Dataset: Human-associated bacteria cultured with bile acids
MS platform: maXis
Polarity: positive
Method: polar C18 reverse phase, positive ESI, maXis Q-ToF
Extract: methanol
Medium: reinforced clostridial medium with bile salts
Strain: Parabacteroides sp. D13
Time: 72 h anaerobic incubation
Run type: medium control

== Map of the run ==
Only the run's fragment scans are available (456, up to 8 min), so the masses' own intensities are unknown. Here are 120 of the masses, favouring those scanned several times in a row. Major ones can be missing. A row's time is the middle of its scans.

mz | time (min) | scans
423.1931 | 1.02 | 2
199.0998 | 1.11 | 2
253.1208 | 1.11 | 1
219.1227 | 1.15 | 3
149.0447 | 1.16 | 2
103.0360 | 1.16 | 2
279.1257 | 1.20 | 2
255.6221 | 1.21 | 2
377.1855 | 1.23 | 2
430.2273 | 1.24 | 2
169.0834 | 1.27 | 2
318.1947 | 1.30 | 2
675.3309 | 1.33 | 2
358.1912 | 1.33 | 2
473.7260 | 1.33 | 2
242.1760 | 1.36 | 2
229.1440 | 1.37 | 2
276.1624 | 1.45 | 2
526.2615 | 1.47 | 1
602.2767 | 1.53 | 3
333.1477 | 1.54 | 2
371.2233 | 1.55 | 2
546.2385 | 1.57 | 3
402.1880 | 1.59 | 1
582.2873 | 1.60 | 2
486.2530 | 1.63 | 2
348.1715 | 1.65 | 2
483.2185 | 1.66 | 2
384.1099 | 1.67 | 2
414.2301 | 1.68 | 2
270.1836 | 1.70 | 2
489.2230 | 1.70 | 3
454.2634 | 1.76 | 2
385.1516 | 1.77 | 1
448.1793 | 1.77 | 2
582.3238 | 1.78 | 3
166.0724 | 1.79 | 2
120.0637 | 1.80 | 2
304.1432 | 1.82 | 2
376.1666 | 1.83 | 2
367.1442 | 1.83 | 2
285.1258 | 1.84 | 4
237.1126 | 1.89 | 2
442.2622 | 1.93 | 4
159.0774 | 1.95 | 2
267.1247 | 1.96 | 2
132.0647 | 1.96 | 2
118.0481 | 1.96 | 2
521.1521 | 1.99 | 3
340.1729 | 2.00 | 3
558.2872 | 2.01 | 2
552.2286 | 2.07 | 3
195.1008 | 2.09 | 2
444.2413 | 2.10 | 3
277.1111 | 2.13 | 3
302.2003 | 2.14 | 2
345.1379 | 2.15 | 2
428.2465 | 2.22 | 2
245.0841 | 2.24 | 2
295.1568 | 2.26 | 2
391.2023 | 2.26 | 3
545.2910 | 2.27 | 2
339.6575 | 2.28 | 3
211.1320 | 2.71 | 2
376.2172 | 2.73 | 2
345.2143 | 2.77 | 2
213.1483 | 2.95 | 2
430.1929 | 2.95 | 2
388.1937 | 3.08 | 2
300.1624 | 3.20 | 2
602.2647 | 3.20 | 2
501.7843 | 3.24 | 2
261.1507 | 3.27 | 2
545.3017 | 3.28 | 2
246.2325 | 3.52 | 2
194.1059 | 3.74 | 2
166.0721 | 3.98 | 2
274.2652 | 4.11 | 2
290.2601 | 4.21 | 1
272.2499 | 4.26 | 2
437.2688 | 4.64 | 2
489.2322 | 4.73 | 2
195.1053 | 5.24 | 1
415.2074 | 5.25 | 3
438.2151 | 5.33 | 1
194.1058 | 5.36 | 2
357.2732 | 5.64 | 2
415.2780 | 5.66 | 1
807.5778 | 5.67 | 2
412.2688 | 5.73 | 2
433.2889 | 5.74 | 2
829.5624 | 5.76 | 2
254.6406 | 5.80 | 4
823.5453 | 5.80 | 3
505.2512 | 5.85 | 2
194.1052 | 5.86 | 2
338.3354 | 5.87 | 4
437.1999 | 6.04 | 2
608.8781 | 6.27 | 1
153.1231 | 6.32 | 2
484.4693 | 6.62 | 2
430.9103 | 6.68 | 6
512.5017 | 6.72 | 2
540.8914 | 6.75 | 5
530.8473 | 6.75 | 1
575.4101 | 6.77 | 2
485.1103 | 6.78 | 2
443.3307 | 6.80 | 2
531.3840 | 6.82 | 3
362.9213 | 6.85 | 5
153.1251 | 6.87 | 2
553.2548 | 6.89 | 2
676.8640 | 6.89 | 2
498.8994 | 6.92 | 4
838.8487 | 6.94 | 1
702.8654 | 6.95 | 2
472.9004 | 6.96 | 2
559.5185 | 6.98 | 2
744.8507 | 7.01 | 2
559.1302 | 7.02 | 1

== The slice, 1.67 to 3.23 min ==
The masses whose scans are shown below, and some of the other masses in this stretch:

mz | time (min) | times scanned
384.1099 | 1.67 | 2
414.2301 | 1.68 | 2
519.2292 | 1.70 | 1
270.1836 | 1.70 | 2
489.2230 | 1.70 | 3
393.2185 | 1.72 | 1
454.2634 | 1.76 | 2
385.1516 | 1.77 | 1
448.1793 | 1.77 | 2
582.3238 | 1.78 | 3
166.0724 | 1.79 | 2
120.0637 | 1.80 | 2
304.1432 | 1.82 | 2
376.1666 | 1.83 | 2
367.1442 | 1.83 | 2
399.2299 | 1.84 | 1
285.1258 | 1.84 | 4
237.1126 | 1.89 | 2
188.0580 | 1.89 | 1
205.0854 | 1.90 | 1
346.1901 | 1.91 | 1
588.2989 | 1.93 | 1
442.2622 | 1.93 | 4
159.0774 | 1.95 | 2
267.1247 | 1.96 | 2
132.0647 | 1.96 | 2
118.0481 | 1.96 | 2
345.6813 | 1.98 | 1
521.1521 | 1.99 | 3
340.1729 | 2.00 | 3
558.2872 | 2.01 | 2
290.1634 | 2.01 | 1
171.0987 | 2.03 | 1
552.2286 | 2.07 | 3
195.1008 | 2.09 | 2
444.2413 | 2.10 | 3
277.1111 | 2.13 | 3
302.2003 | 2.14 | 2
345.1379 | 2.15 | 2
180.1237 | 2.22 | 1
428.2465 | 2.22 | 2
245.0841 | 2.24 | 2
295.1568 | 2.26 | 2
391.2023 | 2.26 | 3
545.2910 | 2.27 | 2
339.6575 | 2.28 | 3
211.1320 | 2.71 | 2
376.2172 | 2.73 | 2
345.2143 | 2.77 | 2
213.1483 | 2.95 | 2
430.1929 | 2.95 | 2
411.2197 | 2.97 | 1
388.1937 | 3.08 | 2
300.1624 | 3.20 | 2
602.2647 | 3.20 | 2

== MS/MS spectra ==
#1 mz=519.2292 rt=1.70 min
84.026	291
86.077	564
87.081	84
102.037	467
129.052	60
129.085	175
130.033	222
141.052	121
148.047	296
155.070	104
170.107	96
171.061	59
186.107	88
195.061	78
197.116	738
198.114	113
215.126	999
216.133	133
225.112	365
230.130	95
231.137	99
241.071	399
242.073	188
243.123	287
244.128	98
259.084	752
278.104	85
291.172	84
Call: Ion C21H35N4O11+, likely [M+H]+ of C21H34N4O11; structure open. Likely class: Polypeptides. This scan alone may not settle the call.
Candidates for C21H34N4O11 [M+H]+, with the chance of each: CC(C)CC(NC(=O)C(N)CCC(=O)O)C(=O)NC(CCC(=O)O)C(=O)NC(CCC(=O)O)C(=O)O (in silico): 0.07; CCC(C)C(NC(=O)C(N)CCC(=O)O)C(=O)NC(CCC(=O)O)C(=O)NC(CCC(=O)O)C(=O)O (in silico): 0.03; other: 0.90
Annotated peaks: 278.104: C14H16NO5+; 197.116: C9H15N3O2+•; 195.061: C5H11N2O6+; 171.061: C3H11N2O6+; 155.070: C8H11O3+; 141.052: C5H7N3O2+•

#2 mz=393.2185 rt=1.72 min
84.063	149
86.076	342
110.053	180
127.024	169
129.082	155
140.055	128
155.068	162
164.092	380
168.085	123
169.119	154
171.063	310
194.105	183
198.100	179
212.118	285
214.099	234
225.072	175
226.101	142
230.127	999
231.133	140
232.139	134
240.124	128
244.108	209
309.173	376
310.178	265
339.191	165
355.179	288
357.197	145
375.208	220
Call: Mass differences fit H2O to 375.208, 2 H2O to 357.197. No formula scored well. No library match.

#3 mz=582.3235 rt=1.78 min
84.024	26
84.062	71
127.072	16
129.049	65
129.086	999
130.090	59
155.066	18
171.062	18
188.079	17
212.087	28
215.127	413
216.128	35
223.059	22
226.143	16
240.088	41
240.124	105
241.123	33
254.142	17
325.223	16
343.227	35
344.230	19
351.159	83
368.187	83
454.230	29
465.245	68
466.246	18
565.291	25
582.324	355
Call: Best ion formula, uncertain: C26H44N7O8+. This scan alone may not settle the call.

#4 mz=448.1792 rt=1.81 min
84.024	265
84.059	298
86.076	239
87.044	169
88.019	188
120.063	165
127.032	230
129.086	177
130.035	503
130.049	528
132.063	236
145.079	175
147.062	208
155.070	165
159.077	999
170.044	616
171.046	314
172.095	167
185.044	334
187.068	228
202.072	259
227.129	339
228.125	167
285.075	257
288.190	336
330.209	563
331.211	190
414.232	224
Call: By mass alone: 87.044 C4H7O2+. No formula scored well. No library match.

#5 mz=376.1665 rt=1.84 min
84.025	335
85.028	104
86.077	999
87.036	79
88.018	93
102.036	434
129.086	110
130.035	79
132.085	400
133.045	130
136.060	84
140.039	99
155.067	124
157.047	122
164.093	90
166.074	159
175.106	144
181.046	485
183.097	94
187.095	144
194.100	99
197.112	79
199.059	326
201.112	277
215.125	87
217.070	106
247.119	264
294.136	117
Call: Best ion formula, uncertain: C19H23FN3O4+.

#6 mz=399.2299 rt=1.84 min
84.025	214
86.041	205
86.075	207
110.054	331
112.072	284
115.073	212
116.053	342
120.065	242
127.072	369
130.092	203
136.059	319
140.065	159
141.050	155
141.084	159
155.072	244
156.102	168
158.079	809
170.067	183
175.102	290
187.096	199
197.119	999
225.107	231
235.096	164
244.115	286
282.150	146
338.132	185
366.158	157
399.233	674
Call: By mass alone: 156.102 C8H14NO2+, 120.065 C4H10NO3+. No formula scored well. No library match.

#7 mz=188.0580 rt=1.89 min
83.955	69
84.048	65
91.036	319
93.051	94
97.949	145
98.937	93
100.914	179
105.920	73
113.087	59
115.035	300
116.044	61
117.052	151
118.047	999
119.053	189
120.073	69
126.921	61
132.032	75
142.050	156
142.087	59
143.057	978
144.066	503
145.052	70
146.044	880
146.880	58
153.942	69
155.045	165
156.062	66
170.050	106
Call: No formula scored well. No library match.

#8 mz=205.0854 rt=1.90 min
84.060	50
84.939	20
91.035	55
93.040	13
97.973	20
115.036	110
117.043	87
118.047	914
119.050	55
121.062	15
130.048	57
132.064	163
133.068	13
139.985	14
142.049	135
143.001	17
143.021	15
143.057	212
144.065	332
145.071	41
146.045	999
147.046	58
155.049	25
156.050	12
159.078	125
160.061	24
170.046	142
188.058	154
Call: Mass differences fit NH3 to 188.058. No formula scored well. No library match.

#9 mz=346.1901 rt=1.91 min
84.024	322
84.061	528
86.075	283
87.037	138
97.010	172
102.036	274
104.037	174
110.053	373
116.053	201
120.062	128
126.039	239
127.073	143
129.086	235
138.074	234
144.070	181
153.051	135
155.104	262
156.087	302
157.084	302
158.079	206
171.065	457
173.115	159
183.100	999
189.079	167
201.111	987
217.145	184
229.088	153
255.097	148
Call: No formula scored well. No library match.

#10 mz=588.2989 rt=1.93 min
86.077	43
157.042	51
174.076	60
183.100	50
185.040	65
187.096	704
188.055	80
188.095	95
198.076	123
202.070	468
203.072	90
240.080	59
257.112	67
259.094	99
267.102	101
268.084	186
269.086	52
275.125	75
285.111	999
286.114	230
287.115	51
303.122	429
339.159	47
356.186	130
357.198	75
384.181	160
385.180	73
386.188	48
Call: Best ion formula, uncertain: C24H42N7O10+. This scan alone may not settle the call.
Annotated peaks: 357.198: C12H29N4O8+; 268.084: C13H10N5O2+; 267.102: C17H15O3+; 240.080: C18H10N+; 202.070: C8H12NO5+; 188.055: C7H10NO5+; 187.096: C9H15O4+; 185.040: C3H9N2O7+; 183.100: C6H11N6O+; 174.076: C7H12NO4+

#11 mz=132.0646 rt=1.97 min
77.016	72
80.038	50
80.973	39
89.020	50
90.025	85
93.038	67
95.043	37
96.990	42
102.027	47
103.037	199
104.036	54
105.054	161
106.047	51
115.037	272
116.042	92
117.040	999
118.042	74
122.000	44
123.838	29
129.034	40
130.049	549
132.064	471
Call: Mass differences fit NH3 to 115.037, HCN to 105.054. By mass alone: 130.049 C5H8NO3+. No formula scored well. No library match.

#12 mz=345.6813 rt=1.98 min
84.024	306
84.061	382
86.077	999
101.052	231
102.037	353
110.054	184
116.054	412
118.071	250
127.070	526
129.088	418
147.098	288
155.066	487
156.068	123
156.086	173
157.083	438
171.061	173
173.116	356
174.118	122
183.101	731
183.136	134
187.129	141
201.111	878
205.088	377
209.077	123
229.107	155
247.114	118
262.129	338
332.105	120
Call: No formula scored well. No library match.

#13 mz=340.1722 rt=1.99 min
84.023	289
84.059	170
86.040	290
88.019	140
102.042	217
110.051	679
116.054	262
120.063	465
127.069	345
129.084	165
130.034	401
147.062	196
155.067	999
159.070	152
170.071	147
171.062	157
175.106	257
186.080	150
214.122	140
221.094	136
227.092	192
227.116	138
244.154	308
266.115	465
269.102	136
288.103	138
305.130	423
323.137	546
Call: By mass alone: 170.071 C10H8N3+. No formula scored well. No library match.

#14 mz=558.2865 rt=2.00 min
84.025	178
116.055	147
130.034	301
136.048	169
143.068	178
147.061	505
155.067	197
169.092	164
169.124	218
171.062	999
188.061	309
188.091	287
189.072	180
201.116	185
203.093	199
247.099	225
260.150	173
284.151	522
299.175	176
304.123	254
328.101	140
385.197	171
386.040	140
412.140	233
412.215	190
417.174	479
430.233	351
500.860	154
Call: Best ion formula, uncertain: C23H40N7O9+. This scan alone may not settle the call.
Annotated peaks: 417.174: C15H25N6O8+ (C8H15NO lost); 412.215: C13H30N7O8+ (C10H10O lost); 385.197: C18H29N2O7+ (C5H11N5O2 lost); 299.175: C18H23N2O2+; 284.151: C15H18N5O+; 203.093: C10H11N4O+; 201.116: C13H15NO+•; 188.091: C8H14NO4+

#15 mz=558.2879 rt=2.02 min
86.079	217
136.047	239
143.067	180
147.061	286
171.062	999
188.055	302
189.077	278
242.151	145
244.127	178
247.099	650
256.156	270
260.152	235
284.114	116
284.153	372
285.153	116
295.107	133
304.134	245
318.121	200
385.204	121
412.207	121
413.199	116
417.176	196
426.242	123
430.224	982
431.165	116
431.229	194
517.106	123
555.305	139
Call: Ion C23H40N7O9+, likely [M+H]+ of C23H39N7O9; structure open. This scan alone may not settle the call.
Annotated peaks: 431.165: C16H25N5O9+•; 430.224: C13H32N7O9+ (C10H8 lost); 417.176: C20H25N4O6+; 413.199: C13H29N6O9+ (C10H11N lost); 385.204: C12H29N6O8+ (C11H11NO lost); 318.121: C16H18N2O5+•; 295.107: C17H15N2O3+; 285.153: C7H21N6O6+; 284.153: C17H20N2O2+•; 260.152: C15H20N2O2+•; 256.156: C14H18N5+; 244.127: C8H16N6O3+•; 242.151: C11H20N3O3+; 188.055: C7H10NO5+

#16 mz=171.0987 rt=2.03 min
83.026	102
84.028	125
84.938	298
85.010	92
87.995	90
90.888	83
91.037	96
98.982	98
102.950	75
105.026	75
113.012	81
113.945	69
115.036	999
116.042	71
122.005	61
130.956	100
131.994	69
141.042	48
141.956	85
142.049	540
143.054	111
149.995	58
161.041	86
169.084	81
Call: Best ion formula, uncertain: C7H16NaO3+. This scan alone may not settle the call.

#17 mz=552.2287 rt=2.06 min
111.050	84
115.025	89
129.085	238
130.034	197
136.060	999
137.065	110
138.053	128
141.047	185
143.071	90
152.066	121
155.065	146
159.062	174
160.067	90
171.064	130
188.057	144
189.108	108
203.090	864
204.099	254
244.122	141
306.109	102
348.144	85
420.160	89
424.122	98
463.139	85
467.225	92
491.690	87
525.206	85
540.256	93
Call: Ion C24H34N5O10+, likely [M+H]+ of C24H33N5O10; structure open. This scan alone may not settle the call.
Candidates for C24H33N5O10 [M+H]+, with the chance of each: CC(NC(=O)C(N)CC(=O)O)C(=O)NC(Cc1ccc(O)cc1)C(=O)N1CCCC1C(=O)NC(CO)C(=O)O: 0.44; other: 0.56
Annotated peaks: 420.160: C16H26N3O10+ (C8H8N2 lost); 348.144: C18H22NO6+; 306.109: C14H16N3O5+; 244.122: C14H16N2O2+•; 188.057: C8H6N5O+; 155.065: C3H11N2O5+; 152.066: C3H10N3O4+; 136.060: C4H10NO4+

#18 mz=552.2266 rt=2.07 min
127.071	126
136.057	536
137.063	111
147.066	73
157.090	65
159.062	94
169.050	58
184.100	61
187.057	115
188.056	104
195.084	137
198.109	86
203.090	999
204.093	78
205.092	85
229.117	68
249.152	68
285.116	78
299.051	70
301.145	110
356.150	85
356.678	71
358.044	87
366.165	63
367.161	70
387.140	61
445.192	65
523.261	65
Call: Best ion formula, uncertain: C23H38NO14+. This scan alone may not settle the call.
Annotated peaks: 445.192: C17H33O13+ (C6H5NO lost); 367.161: C15H27O10+ (C8H11NO4 lost); 356.150: C20H22NO5+; 301.145: C18H21O4+; 203.090: C9H15O5+; 188.056: C7H10NO5+; 169.050: C8H9O4+; 147.066: C6H11O4+

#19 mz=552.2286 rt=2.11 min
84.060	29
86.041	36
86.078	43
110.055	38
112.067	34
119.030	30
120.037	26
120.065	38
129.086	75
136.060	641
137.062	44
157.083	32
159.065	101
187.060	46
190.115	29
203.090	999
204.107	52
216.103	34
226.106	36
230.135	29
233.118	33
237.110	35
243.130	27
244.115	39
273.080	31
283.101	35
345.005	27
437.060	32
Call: Best ion formula, uncertain: C23H38NO14+. This scan alone may not settle the call.

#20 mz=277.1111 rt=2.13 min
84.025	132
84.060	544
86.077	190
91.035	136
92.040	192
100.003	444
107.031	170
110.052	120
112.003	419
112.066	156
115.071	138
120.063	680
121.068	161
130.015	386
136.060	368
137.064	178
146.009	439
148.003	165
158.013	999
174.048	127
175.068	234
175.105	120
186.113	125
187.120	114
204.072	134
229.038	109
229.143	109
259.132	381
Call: No formula scored well. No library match.

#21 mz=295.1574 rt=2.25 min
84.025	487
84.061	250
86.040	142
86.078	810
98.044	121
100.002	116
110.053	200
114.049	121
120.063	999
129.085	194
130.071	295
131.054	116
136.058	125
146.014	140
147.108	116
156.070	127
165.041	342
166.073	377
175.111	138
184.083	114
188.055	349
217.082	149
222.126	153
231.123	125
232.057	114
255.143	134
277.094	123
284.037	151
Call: No formula scored well. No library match.

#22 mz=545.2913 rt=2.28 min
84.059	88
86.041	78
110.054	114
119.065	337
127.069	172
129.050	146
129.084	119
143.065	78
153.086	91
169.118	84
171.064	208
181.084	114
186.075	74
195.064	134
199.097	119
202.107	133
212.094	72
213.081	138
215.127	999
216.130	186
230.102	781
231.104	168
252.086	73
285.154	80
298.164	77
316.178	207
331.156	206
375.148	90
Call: Best ion formula, uncertain: C23H41N6O9+. This scan alone may not settle the call.
Annotated peaks: 331.156: C8H23N6O8+; 316.178: C18H24N2O3+•; 285.154: C11H25O8+; 252.086: C12H14NO5+; 215.127: C11H19O4+; 212.094: C11H10N5+; 202.107: C9H16NO4+; 195.064: C10H11O4+; 181.084: C8H11N3O2+•; 171.064: C6H9N3O3+•

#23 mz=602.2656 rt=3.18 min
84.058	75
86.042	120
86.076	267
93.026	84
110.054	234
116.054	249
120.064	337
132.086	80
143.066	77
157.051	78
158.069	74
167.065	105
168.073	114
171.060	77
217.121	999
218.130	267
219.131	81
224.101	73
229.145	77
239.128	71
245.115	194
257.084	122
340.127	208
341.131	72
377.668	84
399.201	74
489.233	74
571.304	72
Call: Ion C29H40N5O7S+, likely [M+H]+ of C29H39N5O7S; structure open. This scan alone may not settle the call.
Candidates for C29H39N5O7S [M+H]+, with the chance of each: CSCCC(NC(=O)C1CCC(=O)N1)C(=O)N1CCCC1C(=O)NC(Cc1ccccc1)C(=O)N1CCCC1C(=O)O (in silico): 0.18; other: 0.82
Annotated peaks: 245.115: C13H15N3O2+•; 229.145: C13H17N4+; 171.060: C3H11N2O6+; 157.051: C8H5N4+; 116.054: C5H10NS+

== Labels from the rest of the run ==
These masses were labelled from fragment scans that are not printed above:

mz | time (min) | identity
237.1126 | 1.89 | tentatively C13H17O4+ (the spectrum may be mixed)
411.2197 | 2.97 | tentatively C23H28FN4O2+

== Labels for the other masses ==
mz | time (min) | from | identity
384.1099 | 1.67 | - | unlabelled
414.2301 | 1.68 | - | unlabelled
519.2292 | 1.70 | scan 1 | probably C21H34N4O11 [M+H]+
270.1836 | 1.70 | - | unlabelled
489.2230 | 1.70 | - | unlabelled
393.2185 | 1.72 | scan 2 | unlabelled
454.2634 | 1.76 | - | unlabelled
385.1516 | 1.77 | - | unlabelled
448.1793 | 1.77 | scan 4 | unlabelled
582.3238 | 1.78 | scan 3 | tentatively C26H44N7O8+
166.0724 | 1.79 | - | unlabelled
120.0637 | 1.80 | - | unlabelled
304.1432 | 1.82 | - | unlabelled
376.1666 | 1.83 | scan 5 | tentatively C19H23FN3O4+
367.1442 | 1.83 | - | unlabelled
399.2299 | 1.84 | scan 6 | unlabelled
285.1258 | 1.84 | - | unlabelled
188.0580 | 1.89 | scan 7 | unlabelled
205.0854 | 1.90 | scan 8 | unlabelled
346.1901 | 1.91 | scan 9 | unlabelled
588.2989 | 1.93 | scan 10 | tentatively C24H42N7O10+
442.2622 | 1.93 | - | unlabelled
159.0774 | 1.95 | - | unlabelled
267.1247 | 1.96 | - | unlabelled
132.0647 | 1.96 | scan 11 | unlabelled
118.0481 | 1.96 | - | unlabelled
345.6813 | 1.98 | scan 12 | unlabelled
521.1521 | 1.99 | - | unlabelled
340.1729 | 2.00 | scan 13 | unlabelled
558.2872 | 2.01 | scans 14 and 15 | probably C23H39N7O9 [M+H]+
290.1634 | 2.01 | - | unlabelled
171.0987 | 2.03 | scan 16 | tentatively C7H16NaO3+
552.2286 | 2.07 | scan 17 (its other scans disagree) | probably C24H33N5O10 [M+H]+
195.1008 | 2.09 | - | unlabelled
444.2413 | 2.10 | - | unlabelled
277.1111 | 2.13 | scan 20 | unlabelled
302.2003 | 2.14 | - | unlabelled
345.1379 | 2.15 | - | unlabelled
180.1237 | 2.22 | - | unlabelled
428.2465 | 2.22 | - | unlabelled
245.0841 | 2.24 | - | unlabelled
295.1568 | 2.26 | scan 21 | unlabelled
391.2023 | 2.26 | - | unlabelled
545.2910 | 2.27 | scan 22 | tentatively C23H41N6O9+
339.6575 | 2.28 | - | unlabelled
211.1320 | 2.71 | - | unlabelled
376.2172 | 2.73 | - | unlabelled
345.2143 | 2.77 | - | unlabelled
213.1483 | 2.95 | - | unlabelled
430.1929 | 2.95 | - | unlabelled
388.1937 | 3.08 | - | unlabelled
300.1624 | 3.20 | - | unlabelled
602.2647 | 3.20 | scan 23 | probably C29H39N5O7S [M+H]+